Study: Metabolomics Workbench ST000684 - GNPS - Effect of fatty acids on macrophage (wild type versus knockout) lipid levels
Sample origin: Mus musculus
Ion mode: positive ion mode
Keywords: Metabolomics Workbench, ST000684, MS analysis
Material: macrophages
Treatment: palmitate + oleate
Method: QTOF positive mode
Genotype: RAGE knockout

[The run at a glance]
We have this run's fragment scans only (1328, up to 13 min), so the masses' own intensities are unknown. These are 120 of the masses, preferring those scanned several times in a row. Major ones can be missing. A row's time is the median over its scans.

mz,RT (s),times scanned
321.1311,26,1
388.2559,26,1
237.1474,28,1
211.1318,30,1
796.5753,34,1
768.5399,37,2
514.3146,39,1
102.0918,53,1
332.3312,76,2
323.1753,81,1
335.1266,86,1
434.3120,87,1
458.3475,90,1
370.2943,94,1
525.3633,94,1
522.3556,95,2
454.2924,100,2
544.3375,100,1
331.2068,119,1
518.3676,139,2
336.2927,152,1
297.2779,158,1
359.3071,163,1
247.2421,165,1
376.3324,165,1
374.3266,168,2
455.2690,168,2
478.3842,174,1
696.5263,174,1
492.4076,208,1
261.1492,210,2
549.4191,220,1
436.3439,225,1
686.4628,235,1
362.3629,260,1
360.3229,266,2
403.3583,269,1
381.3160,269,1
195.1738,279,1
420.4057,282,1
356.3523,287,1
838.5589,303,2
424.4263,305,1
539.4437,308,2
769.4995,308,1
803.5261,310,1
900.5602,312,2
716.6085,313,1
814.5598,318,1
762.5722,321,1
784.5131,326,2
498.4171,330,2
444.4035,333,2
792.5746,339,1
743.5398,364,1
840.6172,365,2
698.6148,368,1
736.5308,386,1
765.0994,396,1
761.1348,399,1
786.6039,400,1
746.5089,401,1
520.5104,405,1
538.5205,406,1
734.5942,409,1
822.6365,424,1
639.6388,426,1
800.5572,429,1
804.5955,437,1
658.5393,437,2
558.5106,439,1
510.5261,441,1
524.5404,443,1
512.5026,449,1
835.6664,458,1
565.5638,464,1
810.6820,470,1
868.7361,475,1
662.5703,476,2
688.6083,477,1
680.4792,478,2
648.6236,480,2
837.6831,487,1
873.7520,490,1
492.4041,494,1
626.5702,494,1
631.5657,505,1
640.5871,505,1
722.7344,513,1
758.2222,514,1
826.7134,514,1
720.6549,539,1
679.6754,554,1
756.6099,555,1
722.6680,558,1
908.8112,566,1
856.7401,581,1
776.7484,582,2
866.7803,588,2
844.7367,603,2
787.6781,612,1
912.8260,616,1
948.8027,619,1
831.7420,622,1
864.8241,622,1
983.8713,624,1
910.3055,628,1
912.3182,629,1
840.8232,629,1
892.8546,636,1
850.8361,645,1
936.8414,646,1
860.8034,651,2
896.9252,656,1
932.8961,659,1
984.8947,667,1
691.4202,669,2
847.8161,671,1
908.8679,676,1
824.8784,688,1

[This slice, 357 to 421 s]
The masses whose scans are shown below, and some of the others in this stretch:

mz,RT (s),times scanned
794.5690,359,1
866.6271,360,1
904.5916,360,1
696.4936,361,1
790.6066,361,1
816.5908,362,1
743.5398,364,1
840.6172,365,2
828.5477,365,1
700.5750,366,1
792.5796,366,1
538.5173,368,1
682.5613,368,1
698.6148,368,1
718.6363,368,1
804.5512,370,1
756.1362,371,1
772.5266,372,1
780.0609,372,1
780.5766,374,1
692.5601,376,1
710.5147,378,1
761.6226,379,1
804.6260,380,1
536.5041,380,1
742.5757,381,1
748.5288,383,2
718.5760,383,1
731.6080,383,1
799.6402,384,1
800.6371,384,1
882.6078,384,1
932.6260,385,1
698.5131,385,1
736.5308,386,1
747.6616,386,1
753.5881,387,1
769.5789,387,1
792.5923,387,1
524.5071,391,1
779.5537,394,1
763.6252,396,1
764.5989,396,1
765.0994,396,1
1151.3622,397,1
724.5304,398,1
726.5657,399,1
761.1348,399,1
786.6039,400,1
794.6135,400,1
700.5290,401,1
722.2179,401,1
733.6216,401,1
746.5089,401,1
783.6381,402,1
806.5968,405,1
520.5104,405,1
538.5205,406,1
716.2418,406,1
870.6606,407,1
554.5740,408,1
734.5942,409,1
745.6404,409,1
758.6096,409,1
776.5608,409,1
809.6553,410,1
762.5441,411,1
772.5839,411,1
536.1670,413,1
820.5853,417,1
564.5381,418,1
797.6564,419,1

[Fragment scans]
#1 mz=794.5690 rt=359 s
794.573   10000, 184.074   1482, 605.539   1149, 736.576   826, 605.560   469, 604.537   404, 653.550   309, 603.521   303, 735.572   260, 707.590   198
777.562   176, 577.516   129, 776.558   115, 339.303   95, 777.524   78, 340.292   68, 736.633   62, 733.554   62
Ion formula C45H81NO8P+; adduct and structure open. (p = 0.98). Likely class: Glycerophospholipids.
Peaks:
794.573: precursor
777.562: C45H80NO7P+•
776.558: C45H79NO7P+
733.554: C44H78O6P+
653.550: C43H73O4+
577.516: C37H69O4+
339.303: C25H39+
184.074: C5H15NO4P+

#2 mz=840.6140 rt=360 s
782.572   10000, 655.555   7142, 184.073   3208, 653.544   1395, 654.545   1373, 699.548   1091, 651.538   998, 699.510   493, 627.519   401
Tentative composition C47H87NO9P+. This ion alone may not settle the call. (p = 0.62).
Peaks:
782.572: C44H81NO8P+
699.548: C44H76O4P+
653.544: C36H78O7P+
184.073: C5H15NO4P+

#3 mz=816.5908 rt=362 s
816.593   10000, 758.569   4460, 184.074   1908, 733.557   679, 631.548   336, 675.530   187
Ion formula C48H83NO7P+; adduct and structure open.

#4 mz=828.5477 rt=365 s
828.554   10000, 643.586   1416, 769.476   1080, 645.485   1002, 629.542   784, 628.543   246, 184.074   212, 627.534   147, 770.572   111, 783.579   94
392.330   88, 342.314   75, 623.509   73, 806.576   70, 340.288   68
Tentative composition C46H80NNaO8P+. (p = 0.85). Likely class: Glycerophospholipids.
Peaks:
828.554: precursor
769.476: C43H71NaO8P+

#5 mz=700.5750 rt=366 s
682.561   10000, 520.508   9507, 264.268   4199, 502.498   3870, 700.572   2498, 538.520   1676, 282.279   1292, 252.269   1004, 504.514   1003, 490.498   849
HexCer 18:1;O2/16:0, C40H77NO8, [M+H]+; hexosylceramide by its class-specific fragments.
Peaks:
700.572: precursor
682.561: C40H76NO7+
538.520: C34H68NO3+
520.508: C34H66NO2+
504.514: C34H66NO+
502.498: C34H64NO+
490.498: C33H64NO+
282.279: C18H36NO+
264.268: C18H34N+
252.269: C17H34N+

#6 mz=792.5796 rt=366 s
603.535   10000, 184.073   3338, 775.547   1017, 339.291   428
Tentative composition C42H83NO10P+. (p = 0.75). Likely class: Glycerophospholipids.
Peaks:
775.547: C42H80O10P+
603.535: C39H71O4+
339.291: C21H39O3+
184.073: C5H15NO4P+

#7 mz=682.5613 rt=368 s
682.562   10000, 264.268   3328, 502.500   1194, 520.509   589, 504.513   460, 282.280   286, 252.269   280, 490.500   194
Appears at about the same time as scan 5, and together they fit one molecule, C40H77NO8, as [M+H]+ there and [M+H-H2O]+ here. The ion is then C40H76NO7+.
Peaks:
682.562: precursor
520.509: C34H66NO2+
504.513: C34H66NO+
502.500: C34H64NO+
490.500: C33H64NO+
282.280: C18H36NO+
264.268: C18H34N+
252.269: C17H34N+

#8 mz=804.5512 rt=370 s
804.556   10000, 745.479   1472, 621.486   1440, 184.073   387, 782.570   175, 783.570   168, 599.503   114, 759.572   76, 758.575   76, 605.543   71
Likely formula C44H80NO8P ([M+Na]+, ion C44H80NNaO8P+). (p = 0.73). Likely class: Glycerophospholipids.
Peaks:
804.556: precursor
745.479: C41H71NaO8P+

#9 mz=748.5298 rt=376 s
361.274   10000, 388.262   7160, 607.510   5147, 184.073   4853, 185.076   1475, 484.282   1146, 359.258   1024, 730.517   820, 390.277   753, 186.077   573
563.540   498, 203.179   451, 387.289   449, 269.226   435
Ion formula C43H75NO7P+; adduct and structure open. (p = 1.00). Likely class: Glycerophospholipids.
Peaks:
730.517: C43H73NO6P+
607.510: C41H67O3+
563.540: C37H71O3+
484.282: C25H43NO6P+
387.289: C25H39O3+
361.274: C23H37O3+
359.258: C23H35O3+
269.226: C20H29+
203.179: C15H23+
184.073: C5H15NO4P+

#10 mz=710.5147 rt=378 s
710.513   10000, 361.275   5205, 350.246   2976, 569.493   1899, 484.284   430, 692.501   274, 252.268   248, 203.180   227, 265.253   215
Tentative composition C40H73NO7P+.
Peaks:
710.513: precursor
692.501: C40H71NO6P+
569.493: C38H65O3+
484.284: C25H43NO6P+
361.275: C23H37O3+
265.253: C18H33O+
252.268: C17H34N+
203.180: C15H23+

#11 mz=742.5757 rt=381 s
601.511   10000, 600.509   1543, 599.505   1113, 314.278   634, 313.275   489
Tentatively the lipid PC O-34:3 (C42H80NO7P, [M+H]+). A better scan would help confirm this. (p = 0.63).
Peaks:
600.509: C35H71NO4P+
599.505: C39H67O4+
313.275: C19H37O3+

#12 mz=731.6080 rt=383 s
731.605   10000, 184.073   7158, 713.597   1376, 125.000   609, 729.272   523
Fragments are those of a sphingomyelin. Mass fits SM 36:1;O2, C41H83N2O6P, as [M+H]+. Only the total of carbons and double bonds is known.
Peaks:
731.605: precursor
713.597: C41H82N2O5P+
184.073: C5H15NO4P+
125.000: C2H6O4P+

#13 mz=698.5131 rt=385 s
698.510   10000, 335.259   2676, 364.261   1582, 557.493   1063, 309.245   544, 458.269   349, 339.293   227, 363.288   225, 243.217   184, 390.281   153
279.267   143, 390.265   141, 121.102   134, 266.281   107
Likely formula C39H72NO7P ([M+H]+, ion C39H73NO7P+). (p = 0.96). Likely class: Glycerophospholipids.
Peaks:
698.510: precursor
557.493: C37H65O3+
458.269: C23H41NO6P+
390.265: C23H36NO4+
364.261: C18H39NO4P+
363.288: C23H39O3+
335.259: C21H35O3+
279.267: C19H35O+
121.102: C9H13+

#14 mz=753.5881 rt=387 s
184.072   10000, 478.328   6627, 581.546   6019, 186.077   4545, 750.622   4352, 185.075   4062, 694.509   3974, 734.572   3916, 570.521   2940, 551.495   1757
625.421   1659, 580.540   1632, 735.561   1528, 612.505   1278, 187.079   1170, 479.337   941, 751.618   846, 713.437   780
Appears at about the same time as scan 12, and the two masses fit one molecule, C41H83N2O6P, as [M+H]+ there and [M+Na]+ here. The ion is then C41H83N2NaO6P+.

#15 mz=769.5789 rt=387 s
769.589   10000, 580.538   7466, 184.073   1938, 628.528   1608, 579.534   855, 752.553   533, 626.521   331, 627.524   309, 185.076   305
Tentative composition C40H83NO10P+. What was isolated is the M+1 isotope of that ion. (p = 0.71)

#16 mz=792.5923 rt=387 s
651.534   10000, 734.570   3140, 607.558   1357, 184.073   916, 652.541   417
Tentative composition C46H83NO7P+. A better scan would help confirm this. (p = 0.70).
Peaks:
652.541: C39H75NO4P+
184.073: C5H15NO4P+

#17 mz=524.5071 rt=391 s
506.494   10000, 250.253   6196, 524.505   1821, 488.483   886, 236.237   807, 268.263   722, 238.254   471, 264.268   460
Level 4: C33H65NO3 | [M+H]+.
Peaks:
524.505: precursor
506.494: C33H64NO2+
488.483: C33H62NO+
268.263: C17H34NO+
264.268: C18H34N+
250.253: C17H32N+
238.254: C16H32N+
236.237: C16H30N+

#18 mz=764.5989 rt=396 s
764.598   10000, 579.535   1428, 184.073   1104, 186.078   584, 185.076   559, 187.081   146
Tentative composition C43H84NNaO6P+. This ion alone may not settle the call.

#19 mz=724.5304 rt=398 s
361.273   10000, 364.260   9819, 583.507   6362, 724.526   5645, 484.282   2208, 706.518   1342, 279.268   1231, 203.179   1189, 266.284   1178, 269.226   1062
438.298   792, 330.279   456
Tentatively the lipid PE O-36:5 (C41H74NO7P, [M+H]+). (p = 0.59).
Peaks:
724.526: precursor
706.518: C41H73NO6P+
583.507: C39H67O3+
484.282: C25H43NO6P+
438.298: C21H45NO6P+
364.260: C18H39NO4P+
361.273: C23H37O3+
330.279: C22H36NO+
279.268: C19H35O+
269.226: C20H29+
266.284: C18H36N+
203.179: C15H23+

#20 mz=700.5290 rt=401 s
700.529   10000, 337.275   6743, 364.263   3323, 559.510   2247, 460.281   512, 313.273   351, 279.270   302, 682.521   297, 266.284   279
Tentatively the lipid PE O-34:3 (C39H74NO7P, [M+H]+). (p = 0.58).
Peaks:
700.529: precursor
682.521: C39H73NO6P+
559.510: C37H67O3+
460.281: C23H43NO6P+
337.275: C21H37O3+
313.273: C19H37O3+
279.270: C19H35O+
266.284: C18H36N+

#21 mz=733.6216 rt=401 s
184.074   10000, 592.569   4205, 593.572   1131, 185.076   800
Fragments are those of a sphingomyelin. Mass fits SM 36:0;O2, C41H85N2O6P, as [M+H]+. Sum composition; the individual chains are not resolved.
Peaks:
592.569: C38H74NO3+
184.074: C5H15NO4P+

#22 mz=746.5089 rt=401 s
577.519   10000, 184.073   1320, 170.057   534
Comes out with scan 19, and together they fit one molecule, C41H74NO7P, as [M+H]+ there and [M+Na]+ here. Tentatively the lipid PE O-36:5 (C41H74NO7P, [M+Na]+). A better scan would help confirm this. (p = 0.68)

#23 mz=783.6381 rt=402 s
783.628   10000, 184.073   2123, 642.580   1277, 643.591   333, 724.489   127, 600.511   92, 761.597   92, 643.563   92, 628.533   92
SM 40:3;O2, C45H87N2O6P, [M+H]+; sphingomyelin by its class-specific fragments. Sum composition; the individual chains are not resolved.
Peaks:
783.628: precursor
642.580: C42H76NO3+
600.511: C35H71NO4P+
184.073: C5H15NO4P+

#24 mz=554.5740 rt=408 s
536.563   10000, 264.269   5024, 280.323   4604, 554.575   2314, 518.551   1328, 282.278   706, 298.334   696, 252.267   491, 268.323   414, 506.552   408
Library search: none. Formula: undetermined. Losses from the precursor: H2O to 536.563, 2 H2O to 518.551.

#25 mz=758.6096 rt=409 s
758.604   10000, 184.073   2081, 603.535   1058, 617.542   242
Tentative composition C43H85NO7P+. A better scan would help confirm this. (p = 0.76).
Peaks:
758.604: precursor
603.535: C39H71O4+
184.073: C5H15NO4P+

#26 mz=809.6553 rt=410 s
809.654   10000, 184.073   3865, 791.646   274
Likely formula C47H89N2O6P ([M+H]+, ion C47H90N2O6P+). (p = 0.99).
Peaks:
809.654: precursor
791.646: C47H88N2O5P+
184.073: C5H15NO4P+

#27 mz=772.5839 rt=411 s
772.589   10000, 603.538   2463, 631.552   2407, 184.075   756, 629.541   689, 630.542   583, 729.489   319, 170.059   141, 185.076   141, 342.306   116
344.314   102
Ion formula C43H83NO8P+; adduct and structure open. (p = 0.98). Likely class: Glycerophospholipids.
Peaks:
772.589: precursor
344.314: C20H42NO3+
184.075: C12H10NO+
170.059: C11H8NO+

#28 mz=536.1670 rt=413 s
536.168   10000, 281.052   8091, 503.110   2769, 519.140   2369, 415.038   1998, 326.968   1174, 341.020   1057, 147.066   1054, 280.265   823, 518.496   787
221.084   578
Likely siloxane background ion. (p = 0.95)

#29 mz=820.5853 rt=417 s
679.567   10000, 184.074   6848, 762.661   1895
Ion formula C47H83NO8P+; adduct and structure open. (p = 0.97). Likely class: Glycerophospholipids.
Peaks:
679.567: C45H75O4+
184.074: C5H15NO4P+

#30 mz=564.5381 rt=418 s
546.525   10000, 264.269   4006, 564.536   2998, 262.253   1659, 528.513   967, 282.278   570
[M+H]+ of Cer 36:2;O2, C36H69NO3 (rule-based lipid annotation). Only the total of carbons and double bonds is known.
Peaks:
564.536: precursor
546.525: C36H68NO2+
528.513: C36H66NO+
282.278: C18H36NO+
264.269: C18H34N+
262.253: C18H32N+

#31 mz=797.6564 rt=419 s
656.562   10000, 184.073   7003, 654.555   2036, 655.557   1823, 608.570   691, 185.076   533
Tentative composition C46H90N2O6P+. (p = 0.90).
Peaks:
184.073: C5H15NO4P+

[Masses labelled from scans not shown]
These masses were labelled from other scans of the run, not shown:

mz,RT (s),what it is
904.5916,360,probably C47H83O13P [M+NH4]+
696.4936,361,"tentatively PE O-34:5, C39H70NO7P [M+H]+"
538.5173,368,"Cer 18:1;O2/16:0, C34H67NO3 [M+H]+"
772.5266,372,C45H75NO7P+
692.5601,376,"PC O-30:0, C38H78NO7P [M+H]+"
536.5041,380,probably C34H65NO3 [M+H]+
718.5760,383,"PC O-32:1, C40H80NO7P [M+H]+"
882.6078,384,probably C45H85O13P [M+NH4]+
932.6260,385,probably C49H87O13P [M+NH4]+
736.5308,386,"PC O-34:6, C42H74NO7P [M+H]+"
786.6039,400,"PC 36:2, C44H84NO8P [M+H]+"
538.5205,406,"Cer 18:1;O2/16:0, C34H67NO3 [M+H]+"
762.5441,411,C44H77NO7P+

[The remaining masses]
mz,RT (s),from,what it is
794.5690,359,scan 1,C45H81NO8P+
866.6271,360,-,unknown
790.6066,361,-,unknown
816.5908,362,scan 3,probably C48H83NO7P+
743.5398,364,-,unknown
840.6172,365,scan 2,tentatively C47H87NO9P+
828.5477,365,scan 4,tentatively C46H80NNaO8P+
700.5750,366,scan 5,"HexCer 18:1;O2/16:0, C40H77NO8 [M+H]+"
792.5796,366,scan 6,tentatively C42H83NO10P+
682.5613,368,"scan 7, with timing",probably [M+H-H2O]+ of the molecule that gives 700.5750 (HexCer 18:1;O2/16:0)
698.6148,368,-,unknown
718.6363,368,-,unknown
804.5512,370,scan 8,probably C44H80NO8P [M+Na]+
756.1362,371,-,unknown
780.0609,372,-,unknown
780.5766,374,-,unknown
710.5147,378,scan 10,tentatively C40H73NO7P+
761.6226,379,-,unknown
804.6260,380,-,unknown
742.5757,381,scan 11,"tentatively PC O-34:3, C42H80NO7P [M+H]+"
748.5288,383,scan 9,C43H75NO7P+
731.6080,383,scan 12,"SM 36:1;O2, C41H83N2O6P [M+H]+"
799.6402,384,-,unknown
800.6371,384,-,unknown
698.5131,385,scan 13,probably C39H72NO7P [M+H]+
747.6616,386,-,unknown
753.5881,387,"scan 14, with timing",probably [M+Na]+ of the molecule that gives 731.6080 (SM 36:1;O2)
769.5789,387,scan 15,perhaps an isotope peak of C40H83NO10P+
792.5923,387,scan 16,tentatively C46H83NO7P+
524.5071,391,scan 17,probably C33H65NO3 [M+H]+
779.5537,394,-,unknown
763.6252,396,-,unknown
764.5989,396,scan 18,tentatively C43H84NNaO6P+
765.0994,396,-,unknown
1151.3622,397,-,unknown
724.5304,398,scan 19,"tentatively PE O-36:5, C41H74NO7P [M+H]+"
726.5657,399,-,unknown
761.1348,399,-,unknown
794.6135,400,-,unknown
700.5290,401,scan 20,"tentatively PE O-34:3, C39H74NO7P [M+H]+"
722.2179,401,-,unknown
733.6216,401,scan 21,"SM 36:0;O2, C41H85N2O6P [M+H]+"
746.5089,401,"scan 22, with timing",probably [M+Na]+ of the molecule that gives 724.5304 (tentatively PE O-36:5)
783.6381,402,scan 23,"SM 40:3;O2, C45H87N2O6P [M+H]+"
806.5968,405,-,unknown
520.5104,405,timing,probably [M+H-H2O]+ of the molecule that gives 538.5205 (Cer 18:1;O2/16:0)
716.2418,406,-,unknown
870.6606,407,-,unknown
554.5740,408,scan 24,unknown
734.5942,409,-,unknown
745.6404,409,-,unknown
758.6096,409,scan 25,tentatively C43H85NO7P+
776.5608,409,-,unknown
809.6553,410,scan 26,probably C47H89N2O6P [M+H]+
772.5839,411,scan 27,C43H83NO8P+
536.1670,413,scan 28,probably a siloxane background ion
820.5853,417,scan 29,C47H83NO8P+
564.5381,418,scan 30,"Cer 36:2;O2, C36H69NO3 [M+H]+"
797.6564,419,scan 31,tentatively C46H90N2O6P+

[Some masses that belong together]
- At 366 s, 2 masses probably come from one molecule, HexCer 18:1;O2/16:0 (C40H77NO8): 700.5750 [M+H]+ and 682.5613 [M+H-H2O]+.
- At 383 s, 2 masses probably come from one molecule, SM 36:1;O2 (C41H83N2O6P): 731.6080 [M+H]+ and 753.5881 [M+Na]+.
- At 398 s, 2 masses probably come from one molecule, tentatively PE O-36:5 (C41H74NO7P): 724.5304 [M+H]+ and 746.5089 [M+Na]+.
- At 406 s, 2 masses probably come from one molecule, Cer 18:1;O2/16:0 (C34H67NO3): 538.5205 [M+H]+ and 520.5104 [M+H-H2O]+.